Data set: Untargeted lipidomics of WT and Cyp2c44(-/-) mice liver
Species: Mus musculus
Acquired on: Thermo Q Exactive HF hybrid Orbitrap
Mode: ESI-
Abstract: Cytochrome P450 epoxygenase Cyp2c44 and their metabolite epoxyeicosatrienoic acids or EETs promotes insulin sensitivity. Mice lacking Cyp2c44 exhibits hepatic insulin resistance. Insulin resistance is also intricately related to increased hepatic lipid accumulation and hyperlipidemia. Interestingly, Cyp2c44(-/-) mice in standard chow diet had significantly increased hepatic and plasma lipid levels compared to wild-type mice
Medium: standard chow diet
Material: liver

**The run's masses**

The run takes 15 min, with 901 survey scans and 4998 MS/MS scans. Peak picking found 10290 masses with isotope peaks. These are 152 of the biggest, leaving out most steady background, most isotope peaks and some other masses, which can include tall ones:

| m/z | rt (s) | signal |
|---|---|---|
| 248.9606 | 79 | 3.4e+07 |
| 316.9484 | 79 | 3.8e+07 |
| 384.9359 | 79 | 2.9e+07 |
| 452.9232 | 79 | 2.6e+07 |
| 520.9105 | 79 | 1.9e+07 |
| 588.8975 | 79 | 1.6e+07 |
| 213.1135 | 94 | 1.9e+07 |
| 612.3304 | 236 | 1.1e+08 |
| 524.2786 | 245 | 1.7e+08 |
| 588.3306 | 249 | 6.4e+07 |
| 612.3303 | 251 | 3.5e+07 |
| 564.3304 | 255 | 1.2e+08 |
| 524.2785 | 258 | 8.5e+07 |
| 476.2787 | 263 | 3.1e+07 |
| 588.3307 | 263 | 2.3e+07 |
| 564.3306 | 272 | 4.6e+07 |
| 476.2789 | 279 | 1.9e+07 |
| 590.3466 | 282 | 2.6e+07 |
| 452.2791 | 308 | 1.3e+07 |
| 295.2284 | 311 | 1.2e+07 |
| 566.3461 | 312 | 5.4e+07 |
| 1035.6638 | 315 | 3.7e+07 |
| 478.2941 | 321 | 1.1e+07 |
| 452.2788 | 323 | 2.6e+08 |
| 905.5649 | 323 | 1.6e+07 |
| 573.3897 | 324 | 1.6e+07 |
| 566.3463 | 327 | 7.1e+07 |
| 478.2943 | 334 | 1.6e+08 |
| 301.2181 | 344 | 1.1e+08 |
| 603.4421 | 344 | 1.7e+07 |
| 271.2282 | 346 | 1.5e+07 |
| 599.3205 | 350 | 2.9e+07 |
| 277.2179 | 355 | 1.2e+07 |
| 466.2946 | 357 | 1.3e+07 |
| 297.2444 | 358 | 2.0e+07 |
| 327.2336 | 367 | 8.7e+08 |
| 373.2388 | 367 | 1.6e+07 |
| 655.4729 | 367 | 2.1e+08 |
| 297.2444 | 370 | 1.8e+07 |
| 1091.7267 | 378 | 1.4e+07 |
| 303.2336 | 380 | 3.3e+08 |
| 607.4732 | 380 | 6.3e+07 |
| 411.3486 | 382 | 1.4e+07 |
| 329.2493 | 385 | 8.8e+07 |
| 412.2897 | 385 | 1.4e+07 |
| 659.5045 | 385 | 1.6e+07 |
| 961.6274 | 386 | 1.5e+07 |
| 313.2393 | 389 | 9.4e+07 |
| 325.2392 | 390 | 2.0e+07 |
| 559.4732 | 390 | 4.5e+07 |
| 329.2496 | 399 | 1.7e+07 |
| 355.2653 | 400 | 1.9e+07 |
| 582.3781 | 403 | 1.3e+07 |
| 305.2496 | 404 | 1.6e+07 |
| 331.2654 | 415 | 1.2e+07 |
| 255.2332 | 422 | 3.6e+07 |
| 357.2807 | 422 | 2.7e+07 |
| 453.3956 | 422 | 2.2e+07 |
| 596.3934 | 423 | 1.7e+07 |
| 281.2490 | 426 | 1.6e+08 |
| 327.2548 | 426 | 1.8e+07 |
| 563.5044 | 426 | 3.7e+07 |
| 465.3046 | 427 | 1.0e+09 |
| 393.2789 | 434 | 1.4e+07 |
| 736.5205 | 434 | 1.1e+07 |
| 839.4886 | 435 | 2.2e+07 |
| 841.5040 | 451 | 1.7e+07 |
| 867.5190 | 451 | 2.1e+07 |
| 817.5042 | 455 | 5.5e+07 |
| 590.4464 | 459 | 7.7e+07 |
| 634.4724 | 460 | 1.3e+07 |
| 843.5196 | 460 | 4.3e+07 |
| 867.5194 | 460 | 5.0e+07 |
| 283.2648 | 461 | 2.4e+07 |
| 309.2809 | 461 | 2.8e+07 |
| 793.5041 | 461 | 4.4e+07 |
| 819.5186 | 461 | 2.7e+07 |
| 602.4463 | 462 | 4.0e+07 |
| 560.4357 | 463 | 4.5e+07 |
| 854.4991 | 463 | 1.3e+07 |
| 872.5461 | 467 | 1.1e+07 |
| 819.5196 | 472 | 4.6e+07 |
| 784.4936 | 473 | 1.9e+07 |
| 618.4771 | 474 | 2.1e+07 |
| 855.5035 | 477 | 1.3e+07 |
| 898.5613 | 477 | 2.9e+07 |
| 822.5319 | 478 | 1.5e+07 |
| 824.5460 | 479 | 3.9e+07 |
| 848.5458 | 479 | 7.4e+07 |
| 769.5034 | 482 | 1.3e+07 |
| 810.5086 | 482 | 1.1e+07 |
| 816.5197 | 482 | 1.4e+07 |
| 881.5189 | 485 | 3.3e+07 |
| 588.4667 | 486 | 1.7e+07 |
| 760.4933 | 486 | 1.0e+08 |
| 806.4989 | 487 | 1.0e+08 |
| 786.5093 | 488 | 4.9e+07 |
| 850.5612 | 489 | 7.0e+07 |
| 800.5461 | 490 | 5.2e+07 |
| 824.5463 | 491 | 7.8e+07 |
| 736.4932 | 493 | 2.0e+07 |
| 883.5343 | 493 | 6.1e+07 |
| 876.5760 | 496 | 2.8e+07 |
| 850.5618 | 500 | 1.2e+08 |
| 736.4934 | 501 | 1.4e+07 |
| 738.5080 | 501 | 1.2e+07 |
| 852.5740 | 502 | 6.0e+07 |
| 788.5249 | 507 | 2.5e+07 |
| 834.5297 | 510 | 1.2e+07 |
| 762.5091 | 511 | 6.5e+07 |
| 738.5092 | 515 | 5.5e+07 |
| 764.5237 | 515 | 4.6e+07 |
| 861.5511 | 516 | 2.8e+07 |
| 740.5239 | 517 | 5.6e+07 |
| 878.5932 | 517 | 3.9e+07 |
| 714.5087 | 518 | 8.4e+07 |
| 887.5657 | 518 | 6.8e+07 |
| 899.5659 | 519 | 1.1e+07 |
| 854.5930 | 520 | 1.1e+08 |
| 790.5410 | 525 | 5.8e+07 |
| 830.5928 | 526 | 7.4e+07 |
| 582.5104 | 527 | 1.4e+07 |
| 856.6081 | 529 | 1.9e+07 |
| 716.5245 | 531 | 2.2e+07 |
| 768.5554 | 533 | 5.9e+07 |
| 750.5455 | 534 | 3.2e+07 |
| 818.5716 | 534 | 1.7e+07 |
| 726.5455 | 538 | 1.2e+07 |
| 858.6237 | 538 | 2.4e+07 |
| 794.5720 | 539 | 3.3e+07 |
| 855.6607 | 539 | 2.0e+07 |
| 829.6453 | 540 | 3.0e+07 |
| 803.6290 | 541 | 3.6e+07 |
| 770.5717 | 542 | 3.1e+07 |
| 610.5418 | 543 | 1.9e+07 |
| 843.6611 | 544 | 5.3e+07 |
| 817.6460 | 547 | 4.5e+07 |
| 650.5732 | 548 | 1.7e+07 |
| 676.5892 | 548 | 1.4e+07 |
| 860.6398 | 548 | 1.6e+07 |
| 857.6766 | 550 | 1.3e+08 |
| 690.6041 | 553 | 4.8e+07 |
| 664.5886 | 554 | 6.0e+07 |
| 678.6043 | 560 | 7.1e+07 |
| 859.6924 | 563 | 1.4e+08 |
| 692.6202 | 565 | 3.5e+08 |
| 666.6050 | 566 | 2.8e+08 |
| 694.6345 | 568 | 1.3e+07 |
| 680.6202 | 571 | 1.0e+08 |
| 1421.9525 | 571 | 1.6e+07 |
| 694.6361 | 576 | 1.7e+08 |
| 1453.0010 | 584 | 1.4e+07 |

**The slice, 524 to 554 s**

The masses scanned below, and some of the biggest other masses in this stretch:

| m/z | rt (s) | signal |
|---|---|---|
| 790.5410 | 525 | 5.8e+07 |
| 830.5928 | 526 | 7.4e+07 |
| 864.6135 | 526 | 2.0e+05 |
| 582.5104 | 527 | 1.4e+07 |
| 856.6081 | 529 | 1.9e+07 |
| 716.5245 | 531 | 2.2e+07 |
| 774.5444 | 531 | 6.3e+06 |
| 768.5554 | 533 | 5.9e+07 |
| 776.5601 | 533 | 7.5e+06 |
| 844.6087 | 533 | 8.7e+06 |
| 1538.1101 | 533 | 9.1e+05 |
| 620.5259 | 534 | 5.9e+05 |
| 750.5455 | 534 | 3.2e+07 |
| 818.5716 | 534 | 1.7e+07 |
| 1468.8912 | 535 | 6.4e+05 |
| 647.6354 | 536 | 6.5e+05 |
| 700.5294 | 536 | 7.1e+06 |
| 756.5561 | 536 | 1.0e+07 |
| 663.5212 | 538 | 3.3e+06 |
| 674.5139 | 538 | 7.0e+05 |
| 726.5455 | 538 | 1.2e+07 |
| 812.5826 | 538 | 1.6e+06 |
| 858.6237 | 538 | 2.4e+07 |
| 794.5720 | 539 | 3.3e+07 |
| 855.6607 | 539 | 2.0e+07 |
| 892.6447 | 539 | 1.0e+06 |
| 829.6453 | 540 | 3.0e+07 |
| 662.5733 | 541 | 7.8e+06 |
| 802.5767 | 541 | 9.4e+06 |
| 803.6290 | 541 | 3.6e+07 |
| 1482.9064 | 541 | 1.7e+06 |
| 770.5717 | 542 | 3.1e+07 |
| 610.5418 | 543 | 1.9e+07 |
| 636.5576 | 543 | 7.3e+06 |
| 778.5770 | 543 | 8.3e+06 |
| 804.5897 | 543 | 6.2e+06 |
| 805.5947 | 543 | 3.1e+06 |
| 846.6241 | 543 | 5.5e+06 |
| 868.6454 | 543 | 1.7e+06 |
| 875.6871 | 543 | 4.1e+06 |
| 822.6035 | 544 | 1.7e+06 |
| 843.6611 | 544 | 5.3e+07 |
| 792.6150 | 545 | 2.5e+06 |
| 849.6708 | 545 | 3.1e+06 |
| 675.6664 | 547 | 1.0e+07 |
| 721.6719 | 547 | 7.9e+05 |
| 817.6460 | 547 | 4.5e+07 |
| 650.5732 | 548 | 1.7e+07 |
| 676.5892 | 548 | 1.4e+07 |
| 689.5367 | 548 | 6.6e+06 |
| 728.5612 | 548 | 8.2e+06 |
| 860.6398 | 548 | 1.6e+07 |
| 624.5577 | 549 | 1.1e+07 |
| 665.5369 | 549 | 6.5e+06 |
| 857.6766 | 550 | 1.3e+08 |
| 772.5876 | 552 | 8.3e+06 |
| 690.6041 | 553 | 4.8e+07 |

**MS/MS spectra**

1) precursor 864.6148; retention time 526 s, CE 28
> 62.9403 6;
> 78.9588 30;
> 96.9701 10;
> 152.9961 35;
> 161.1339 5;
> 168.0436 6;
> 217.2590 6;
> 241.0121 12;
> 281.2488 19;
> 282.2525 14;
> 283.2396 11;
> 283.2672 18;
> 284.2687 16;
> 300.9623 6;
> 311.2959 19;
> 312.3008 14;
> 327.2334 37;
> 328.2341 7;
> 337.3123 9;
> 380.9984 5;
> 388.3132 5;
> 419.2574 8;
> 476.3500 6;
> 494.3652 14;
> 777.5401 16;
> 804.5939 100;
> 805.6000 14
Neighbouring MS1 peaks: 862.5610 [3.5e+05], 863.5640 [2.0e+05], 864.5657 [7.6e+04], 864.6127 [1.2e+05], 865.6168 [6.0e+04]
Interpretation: Precursor loses C2H4O2 to 804.5939. Low-mass fragments fit 161.1339 C12H17-.

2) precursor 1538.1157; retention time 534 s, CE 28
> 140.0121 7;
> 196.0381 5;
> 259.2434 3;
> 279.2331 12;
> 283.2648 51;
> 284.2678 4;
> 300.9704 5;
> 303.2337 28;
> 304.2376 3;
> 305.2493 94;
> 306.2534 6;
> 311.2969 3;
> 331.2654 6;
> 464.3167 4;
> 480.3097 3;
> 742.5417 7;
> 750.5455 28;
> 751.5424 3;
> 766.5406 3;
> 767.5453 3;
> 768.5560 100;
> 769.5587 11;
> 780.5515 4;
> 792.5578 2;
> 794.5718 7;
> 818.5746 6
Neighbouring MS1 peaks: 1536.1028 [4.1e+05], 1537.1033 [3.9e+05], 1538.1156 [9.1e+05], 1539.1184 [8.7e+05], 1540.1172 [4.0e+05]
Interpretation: Tentative composition C86H159N2O16P2-. Another ion of the same compound would help confirm this. (p = 0.81).
Assigned peaks:
- m/z 140.0121 C2H7NO4P-
- m/z 196.0381 C5H11NO5P-
- m/z 279.2331 C18H31O2-
- m/z 283.2648 C18H35O2-
- m/z 303.2337 C20H31O2-
- m/z 305.2493 C20H33O2-
- m/z 331.2654 C22H35O2-

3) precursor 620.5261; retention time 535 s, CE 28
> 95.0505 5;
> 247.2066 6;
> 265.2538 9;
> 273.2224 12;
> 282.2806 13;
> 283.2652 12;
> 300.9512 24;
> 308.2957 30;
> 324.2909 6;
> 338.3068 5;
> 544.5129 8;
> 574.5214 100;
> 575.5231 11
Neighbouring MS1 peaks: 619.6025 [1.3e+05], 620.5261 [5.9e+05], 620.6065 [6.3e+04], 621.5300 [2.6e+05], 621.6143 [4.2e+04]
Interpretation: Tentative composition C38H70NO5-. (p = 0.84).
Assigned peaks:
- m/z 95.0505 C6H7O-
- m/z 247.2066 C17H27O-
- m/z 265.2538 C18H33O-
- m/z 273.2224 C19H29O-
- m/z 282.2806 C18H36NO-
- m/z 283.2652 C18H35O2-
- m/z 308.2957 C20H38NO-
- m/z 324.2909 C20H38NO2-
- m/z 338.3068 C21H40NO2-
- m/z 574.5214 C37H68NO3-

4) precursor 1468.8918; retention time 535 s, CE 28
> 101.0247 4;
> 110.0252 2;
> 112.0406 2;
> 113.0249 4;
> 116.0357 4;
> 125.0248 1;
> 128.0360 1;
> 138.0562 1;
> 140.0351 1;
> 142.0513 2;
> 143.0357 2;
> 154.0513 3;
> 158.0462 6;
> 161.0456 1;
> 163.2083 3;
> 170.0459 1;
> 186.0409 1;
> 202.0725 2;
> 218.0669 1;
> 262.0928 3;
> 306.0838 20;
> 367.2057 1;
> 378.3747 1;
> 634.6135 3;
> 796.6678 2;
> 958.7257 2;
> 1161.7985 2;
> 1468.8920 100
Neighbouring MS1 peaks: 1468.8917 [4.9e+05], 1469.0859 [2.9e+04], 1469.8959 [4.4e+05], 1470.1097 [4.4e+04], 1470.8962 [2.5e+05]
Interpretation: Low-mass fragments fit 158.0462 C6H8NO4-, 154.0513 C7H8NO3-, 142.0513 C6H8NO3-, 125.0248 C6H5O3-, 116.0357 C4H6NO3-, 113.0249 C5H5O3-, 112.0406 C5H6NO2-, 110.0252 C5H4NO2-, 101.0247 C4H5O3-. Often a marker: 113.0249 (hexuronic acid or hexose fragment); isomers are possible.

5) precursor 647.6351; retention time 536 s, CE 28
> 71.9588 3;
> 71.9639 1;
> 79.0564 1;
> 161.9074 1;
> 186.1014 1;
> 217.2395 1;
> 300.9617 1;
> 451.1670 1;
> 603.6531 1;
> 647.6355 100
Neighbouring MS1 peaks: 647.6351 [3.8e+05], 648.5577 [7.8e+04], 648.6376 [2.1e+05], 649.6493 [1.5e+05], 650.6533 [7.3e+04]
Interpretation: Likely inorganic or metal-containing ion. (p = 0.65)

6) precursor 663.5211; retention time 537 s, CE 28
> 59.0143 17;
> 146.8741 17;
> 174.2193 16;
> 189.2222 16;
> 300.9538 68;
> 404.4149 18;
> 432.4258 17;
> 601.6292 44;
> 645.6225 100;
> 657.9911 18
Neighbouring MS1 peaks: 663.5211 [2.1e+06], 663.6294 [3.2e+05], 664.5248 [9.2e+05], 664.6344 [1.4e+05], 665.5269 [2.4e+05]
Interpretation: Likely inorganic or metal-containing ion. A better scan would help confirm this. (p = 0.78)

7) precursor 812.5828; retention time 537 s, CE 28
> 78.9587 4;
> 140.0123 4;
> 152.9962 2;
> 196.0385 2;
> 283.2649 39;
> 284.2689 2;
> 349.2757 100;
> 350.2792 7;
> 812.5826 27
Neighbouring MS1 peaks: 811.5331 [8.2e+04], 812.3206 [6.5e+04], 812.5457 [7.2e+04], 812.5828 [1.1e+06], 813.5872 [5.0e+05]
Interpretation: C45H83NO9P-; most likely C45H84NO9P as [M-H]-. No structure assigned. (p = 0.75).
Structure candidates for C45H84NO9P [M-H]-, most likely first:
- CCCCCCCCCCCCCCCCCC(=O)OCC(COP(=O)(O)OCCN)OC(=O)CCCCCCCCCCc1oc(CCCCC)c(C)c1C (in silico): 16%
- not listed: 84%
Assigned peaks:
- m/z 78.9587 O3P-
- m/z 140.0123 C2H7NO4P-
- m/z 283.2649 C18H35O2-
- m/z 349.2757 C22H37O3-
- m/z 812.5826 precursor

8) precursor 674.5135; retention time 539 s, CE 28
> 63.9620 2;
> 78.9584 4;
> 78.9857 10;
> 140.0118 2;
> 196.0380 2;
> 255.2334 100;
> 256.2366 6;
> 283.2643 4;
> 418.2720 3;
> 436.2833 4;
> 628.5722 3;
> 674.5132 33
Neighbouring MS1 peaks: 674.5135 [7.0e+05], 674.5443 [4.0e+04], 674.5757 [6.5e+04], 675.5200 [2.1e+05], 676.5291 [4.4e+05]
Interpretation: C37H73NO7P-; most likely C37H74NO7P as [M-H]-. No structure assigned. (p = 0.91). Likely class: Glycerophospholipids.
Assigned peaks:
- m/z 78.9584 O3P-
- m/z 255.2334 C16H31O2-
- m/z 436.2833 C21H43NO6P-
- m/z 674.5132 precursor

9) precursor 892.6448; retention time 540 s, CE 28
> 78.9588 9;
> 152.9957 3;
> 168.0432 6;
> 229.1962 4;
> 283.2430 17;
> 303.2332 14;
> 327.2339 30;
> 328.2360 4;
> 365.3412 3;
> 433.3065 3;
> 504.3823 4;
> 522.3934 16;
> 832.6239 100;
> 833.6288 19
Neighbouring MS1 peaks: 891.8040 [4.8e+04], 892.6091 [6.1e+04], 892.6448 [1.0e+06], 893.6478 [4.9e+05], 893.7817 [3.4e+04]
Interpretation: Probably PC O-42:6, C50H90NO7P, as [M+HCOO]-. (p = 0.75).
Assigned peaks:
- m/z 78.9588 O3P-
- m/z 168.0432 C4H11NO4P-
- m/z 283.2430 C21H31-
- m/z 303.2332 C20H31O2-
- m/z 327.2339 C22H31O2-
- m/z 522.3934 C27H57NO6P-
- m/z 832.6239 C49H87NO7P-

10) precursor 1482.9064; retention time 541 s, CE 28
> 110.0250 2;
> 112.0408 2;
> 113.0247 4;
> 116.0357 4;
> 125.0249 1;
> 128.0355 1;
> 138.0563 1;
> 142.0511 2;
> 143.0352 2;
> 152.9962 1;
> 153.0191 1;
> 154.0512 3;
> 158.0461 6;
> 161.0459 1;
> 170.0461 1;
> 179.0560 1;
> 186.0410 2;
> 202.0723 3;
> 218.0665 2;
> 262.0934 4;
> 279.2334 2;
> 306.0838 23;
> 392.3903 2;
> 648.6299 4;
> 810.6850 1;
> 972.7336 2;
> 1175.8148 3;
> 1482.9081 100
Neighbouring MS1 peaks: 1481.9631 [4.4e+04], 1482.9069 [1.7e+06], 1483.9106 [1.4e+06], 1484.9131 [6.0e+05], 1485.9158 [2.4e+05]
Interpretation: Tentatively CCCCCCCCCCCCCC=CC(O)C(COC1OC(CO)C(OC2OC(CO)C(OC3OC(CO)C(O)C(O)C3NC(C)=O)C(OC3(C(=O)O)CC(O)C(NC(=O)CO)C(C(O)C(O)CO)O3)C2O)C(O)C1O)NC(=O)CCCCCCCCCCCCCCCCCCCCCCC or a related isomer (C73H133N3O27, [M-H]-). A better scan would help confirm this. (p = 0.51).
Structure candidates for C73H133N3O27 [M-H]-, most likely first:
- CCCCCCCCCCCCCC=CC(O)C(COC1OC(CO)C(OC2OC(CO)C(OC3OC(CO)C(O)C(O)C3NC(C)=O)C(OC3(C(=O)O)CC(O)C(NC(=O)CO)C(C(O)C(O)CO)O3)C2O)C(O)C1O)NC(=O)CCCCCCCCCCCCCCCCCCCCCCC: 14%
- not listed: 86%
Assigned peaks:
- m/z 110.0250 C5H4NO2-
- m/z 112.0408 C5H6NO2-
- m/z 113.0247 C5H5O3-
- m/z 116.0357 C4H6NO3-
- m/z 125.0249 C6H5O3-
- m/z 128.0355 C5H6NO3-
- m/z 138.0563 C7H8NO2-
- m/z 142.0511 C6H8NO3-
- m/z 143.0352 C6H7O4-
- m/z 153.0191 C7H5O4-
- m/z 154.0512 C7H8NO3-
- m/z 158.0461 C6H8NO4-
- m/z 161.0459 C6H9O5-
- m/z 170.0461 C7H8NO4-
- m/z 179.0560 C6H11O6-
- m/z 186.0410 C7H8NO5-
- m/z 202.0723 C8H12NO5-
- m/z 218.0665 C8H12NO6-
- m/z 262.0934 C10H16NO7-
- m/z 279.2334 C18H31O2-
- m/z 306.0838 C11H16NO9-
- m/z 392.3903 C26H50NO-
- m/z 1175.8148 C62H115N2O18-
- m/z 1482.9081 precursor

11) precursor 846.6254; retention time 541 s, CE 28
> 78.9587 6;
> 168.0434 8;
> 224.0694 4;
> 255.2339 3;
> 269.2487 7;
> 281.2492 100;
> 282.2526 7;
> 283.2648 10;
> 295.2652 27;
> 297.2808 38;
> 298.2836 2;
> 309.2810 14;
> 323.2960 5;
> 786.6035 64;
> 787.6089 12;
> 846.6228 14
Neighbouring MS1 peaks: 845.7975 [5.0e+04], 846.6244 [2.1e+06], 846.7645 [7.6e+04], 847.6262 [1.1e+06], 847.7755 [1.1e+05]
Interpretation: [M+HCOO]- of PC 18:1_19:0, C45H88NO8P (rule-based lipid annotation).
Assigned peaks:
- m/z 78.9587 O3P-
- m/z 168.0434 C4H11NO4P-
- m/z 224.0694 C7H15NO5P-
- m/z 269.2487 C17H33O2-
- m/z 281.2492 C18H33O2-
- m/z 283.2648 C18H35O2-
- m/z 295.2652 C19H35O2-
- m/z 297.2808 C19H37O2-
- m/z 309.2810 C20H37O2-
- m/z 323.2960 C21H39O2-
- m/z 786.6035 C44H85NO8P-
- m/z 846.6228 precursor

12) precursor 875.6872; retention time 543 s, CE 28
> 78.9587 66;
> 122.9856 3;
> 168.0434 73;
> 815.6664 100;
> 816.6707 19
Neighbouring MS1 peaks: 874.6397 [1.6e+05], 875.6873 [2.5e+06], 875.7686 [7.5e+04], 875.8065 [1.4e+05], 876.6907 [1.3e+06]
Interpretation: Probably SM 42:1;O3, C47H95N2O7P, as [M+HCOO]-. (p = 0.84).
Assigned peaks:
- m/z 78.9587 O3P-
- m/z 168.0434 C4H11NO4P-
- m/z 815.6664 C46H92N2O7P-

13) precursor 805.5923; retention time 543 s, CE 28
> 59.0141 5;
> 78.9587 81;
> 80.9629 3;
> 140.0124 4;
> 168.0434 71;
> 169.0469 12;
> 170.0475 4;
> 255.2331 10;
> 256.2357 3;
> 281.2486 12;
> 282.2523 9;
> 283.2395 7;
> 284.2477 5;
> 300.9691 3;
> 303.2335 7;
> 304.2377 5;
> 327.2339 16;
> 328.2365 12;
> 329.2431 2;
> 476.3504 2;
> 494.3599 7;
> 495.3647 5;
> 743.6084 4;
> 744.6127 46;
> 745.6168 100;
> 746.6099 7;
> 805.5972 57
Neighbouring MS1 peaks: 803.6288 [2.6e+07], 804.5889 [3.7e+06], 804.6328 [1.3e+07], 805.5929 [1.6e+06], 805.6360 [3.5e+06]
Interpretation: Tentative composition C47H83NO7P-. The selected precursor is its M+1 isotope peak. (p = 0.73) The spectrum may be mixed.

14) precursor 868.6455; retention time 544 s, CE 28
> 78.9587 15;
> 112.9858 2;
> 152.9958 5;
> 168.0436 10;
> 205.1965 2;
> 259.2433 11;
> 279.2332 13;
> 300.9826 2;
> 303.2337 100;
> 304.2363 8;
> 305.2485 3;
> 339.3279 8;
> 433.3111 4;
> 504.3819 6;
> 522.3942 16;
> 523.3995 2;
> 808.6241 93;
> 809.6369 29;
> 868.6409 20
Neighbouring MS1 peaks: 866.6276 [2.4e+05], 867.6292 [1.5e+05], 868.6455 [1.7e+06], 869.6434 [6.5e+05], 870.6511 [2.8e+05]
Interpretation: A weak lead: PC O-40:4, C48H90NO7P, [M+HCOO]-. (p = 0.69).
Assigned peaks:
- m/z 78.9587 O3P-
- m/z 152.9958 C3H6O5P-
- m/z 168.0436 C4H11NO4P-
- m/z 259.2433 C19H31-
- m/z 279.2332 C18H31O2-
- m/z 303.2337 C20H31O2-
- m/z 339.3279 C22H43O2-
- m/z 504.3819 C27H55NO5P-
- m/z 522.3942 C27H57NO6P-
- m/z 808.6241 C47H87NO7P-
- m/z 868.6409 precursor

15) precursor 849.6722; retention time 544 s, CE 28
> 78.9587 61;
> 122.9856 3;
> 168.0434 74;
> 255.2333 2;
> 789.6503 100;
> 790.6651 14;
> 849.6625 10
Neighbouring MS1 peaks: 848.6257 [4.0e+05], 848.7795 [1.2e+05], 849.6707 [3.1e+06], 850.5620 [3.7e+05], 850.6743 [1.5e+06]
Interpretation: Probably SM 40:0;O3, C45H93N2O7P, as [M+HCOO]-. (p = 0.89).
Assigned peaks:
- m/z 78.9587 O3P-
- m/z 168.0434 C4H11NO4P-
- m/z 789.6503 C44H90N2O7P-
- m/z 849.6625 precursor

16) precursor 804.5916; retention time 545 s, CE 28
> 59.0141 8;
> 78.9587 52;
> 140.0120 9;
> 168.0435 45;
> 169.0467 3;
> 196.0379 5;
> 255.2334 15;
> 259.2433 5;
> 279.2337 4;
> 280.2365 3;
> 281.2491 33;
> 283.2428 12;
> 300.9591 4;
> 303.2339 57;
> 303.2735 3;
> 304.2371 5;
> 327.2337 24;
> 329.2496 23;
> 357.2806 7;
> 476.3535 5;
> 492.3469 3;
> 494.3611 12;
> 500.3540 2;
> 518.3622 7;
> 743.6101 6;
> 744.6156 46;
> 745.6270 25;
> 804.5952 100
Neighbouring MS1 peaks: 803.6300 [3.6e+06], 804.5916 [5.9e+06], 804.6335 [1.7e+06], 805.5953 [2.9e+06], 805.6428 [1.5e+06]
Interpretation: Probably PE O-42:6, C47H84NO7P, as [M-H]-. (p = 0.83).
Assigned peaks:
- m/z 59.0141 C2H3O2-
- m/z 78.9587 O3P-
- m/z 140.0120 C2H7NO4P-
- m/z 168.0435 C4H11NO4P-
- m/z 196.0379 C5H11NO5P-
- m/z 255.2334 C16H31O2-
- m/z 259.2433 C19H31-
- m/z 279.2337 C18H31O2-
- m/z 281.2491 C18H33O2-
- m/z 283.2428 C21H31-
- m/z 303.2339 C20H31O2-
- m/z 327.2337 C22H31O2-
- m/z 329.2496 C22H33O2-
- m/z 357.2806 C24H37O2-
- m/z 476.3535 C25H51NO5P-
- m/z 492.3469 C25H51NO6P-
- m/z 494.3611 C25H53NO6P-
- m/z 518.3622 C27H53NO6P-
- m/z 804.5952 precursor

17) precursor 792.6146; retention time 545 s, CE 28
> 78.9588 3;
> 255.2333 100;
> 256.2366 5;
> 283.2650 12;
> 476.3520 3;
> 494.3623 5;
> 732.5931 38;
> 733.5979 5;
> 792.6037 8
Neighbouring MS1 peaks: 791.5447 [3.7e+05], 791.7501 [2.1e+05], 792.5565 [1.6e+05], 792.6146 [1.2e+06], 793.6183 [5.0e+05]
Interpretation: A weak lead: PC O-34:0, C42H86NO7P, [M+HCOO]-. (p = 0.67).
Assigned peaks:
- m/z 255.2333 C16H31O2-
- m/z 283.2650 C18H35O2-
- m/z 494.3623 C25H53NO6P-
- m/z 732.5931 C41H83NO7P-

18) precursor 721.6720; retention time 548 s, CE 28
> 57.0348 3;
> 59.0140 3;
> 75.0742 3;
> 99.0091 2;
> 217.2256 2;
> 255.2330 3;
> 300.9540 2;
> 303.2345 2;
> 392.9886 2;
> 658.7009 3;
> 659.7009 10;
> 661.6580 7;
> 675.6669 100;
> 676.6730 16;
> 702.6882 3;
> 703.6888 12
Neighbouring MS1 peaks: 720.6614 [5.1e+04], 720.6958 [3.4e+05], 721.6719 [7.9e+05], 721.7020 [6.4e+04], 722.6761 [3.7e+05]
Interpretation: Tentative composition C46H89O5-. (p = 0.57).
Assigned peaks:
- m/z 675.6669 C45H87O3-

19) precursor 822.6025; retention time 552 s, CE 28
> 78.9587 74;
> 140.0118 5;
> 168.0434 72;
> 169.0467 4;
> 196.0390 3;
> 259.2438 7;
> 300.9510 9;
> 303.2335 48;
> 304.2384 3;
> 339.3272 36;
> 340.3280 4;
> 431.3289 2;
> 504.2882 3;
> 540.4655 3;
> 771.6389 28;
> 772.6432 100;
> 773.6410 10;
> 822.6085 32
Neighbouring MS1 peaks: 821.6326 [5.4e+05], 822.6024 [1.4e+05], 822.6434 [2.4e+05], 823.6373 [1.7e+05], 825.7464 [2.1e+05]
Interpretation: Comes out with scan 11, and together they fit one molecule, C45H88NO8P, as [M+HCOO]- there and [M+Na-2H]- here. Going by this scan only: The ion is C47H85NO8P-. (p = 0.96) Likely class: Glycerophospholipids. The spectrum may be mixed.
Assigned peaks:
- m/z 78.9587 O3P-
- m/z 140.0118 C2H7NO4P-
- m/z 168.0434 C4H11NO4P-
- m/z 259.2438 C19H31-
- m/z 303.2335 C20H31O2-
- m/z 339.3272 C22H43O2-
- m/z 822.6085 precursor

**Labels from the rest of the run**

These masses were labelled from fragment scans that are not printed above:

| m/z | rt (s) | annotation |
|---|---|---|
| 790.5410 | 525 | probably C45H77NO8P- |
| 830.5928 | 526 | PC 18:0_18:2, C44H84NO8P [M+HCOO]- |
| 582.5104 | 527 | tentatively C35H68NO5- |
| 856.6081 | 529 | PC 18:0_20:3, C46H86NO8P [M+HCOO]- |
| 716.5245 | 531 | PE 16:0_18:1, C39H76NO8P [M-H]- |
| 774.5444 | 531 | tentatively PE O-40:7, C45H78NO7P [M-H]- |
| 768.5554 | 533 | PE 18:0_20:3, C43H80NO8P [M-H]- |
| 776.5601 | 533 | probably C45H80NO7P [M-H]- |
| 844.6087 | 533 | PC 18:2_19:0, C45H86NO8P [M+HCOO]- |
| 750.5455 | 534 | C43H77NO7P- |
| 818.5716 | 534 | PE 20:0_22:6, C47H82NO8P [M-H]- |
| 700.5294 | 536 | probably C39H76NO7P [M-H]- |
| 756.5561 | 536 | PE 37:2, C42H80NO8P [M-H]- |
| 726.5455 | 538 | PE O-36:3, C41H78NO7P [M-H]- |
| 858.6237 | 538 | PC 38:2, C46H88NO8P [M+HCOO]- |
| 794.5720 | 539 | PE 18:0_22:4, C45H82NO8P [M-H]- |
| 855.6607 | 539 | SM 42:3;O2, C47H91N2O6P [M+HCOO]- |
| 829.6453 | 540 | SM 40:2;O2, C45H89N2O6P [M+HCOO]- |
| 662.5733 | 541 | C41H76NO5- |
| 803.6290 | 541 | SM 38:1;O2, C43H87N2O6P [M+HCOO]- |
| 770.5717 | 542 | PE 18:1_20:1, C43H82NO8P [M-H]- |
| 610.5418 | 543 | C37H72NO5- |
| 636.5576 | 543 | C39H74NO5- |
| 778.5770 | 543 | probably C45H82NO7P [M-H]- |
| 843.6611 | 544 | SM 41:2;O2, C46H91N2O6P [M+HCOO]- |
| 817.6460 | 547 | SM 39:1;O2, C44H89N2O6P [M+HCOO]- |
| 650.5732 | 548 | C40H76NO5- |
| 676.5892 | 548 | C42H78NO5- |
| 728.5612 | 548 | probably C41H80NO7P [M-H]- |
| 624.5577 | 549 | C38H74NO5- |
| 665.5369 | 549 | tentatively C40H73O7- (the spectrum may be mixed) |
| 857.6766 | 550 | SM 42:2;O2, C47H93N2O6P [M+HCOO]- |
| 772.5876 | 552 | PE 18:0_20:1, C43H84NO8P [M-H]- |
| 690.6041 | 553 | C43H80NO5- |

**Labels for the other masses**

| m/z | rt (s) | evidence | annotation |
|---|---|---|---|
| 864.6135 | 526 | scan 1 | unknown |
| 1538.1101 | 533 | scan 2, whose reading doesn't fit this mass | unknown |
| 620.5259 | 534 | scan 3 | tentatively C38H70NO5- |
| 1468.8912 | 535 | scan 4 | unknown |
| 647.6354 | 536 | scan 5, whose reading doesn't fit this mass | unknown |
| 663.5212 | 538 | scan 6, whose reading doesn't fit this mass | unknown |
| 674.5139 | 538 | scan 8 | probably C37H74NO7P [M-H]- |
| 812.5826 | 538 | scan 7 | probably C45H84NO9P [M-H]- |
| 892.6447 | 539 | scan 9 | likely PC O-42:6, C50H90NO7P [M+HCOO]- |
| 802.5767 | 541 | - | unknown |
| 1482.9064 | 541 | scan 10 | tentatively CCCCCCCCCCCCCC=CC(O)C(COC1OC(CO)C(OC2OC(CO)C(OC3OC(CO)C(O)C(O)C3NC(C)=O)C(OC3(C(=O)O)CC(O)C(NC(=O)CO)C(C(O)C(O)CO)O3)C2O)C(O)C1O)NC(=O)CCCCCCCCCCCCCCCCCCCCCCC or an isomer, C73H133N3O27 [M-H]- |
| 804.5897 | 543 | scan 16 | likely PE O-42:6, C47H84NO7P [M-H]- |
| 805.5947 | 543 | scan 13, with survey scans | probably an isotope peak of 804.5897 |
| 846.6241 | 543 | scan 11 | PC 18:1_19:0, C45H88NO8P [M+HCOO]- |
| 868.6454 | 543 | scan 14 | tentatively PC O-40:4, C48H90NO7P [M+HCOO]- |
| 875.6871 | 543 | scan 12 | likely SM 42:1;O3, C47H95N2O7P [M+HCOO]- |
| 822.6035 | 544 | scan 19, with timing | C47H85NO8P- (the spectrum may be mixed), though it may just be [M+Na-2H]- of the molecule that gives 846.6241 (PC 18:1_19:0) |
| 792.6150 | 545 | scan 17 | tentatively PC O-34:0, C42H86NO7P [M+HCOO]- |
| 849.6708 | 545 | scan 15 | likely SM 40:0;O3, C45H93N2O7P [M+HCOO]- |
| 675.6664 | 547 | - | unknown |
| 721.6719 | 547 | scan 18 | tentatively C46H89O5- |
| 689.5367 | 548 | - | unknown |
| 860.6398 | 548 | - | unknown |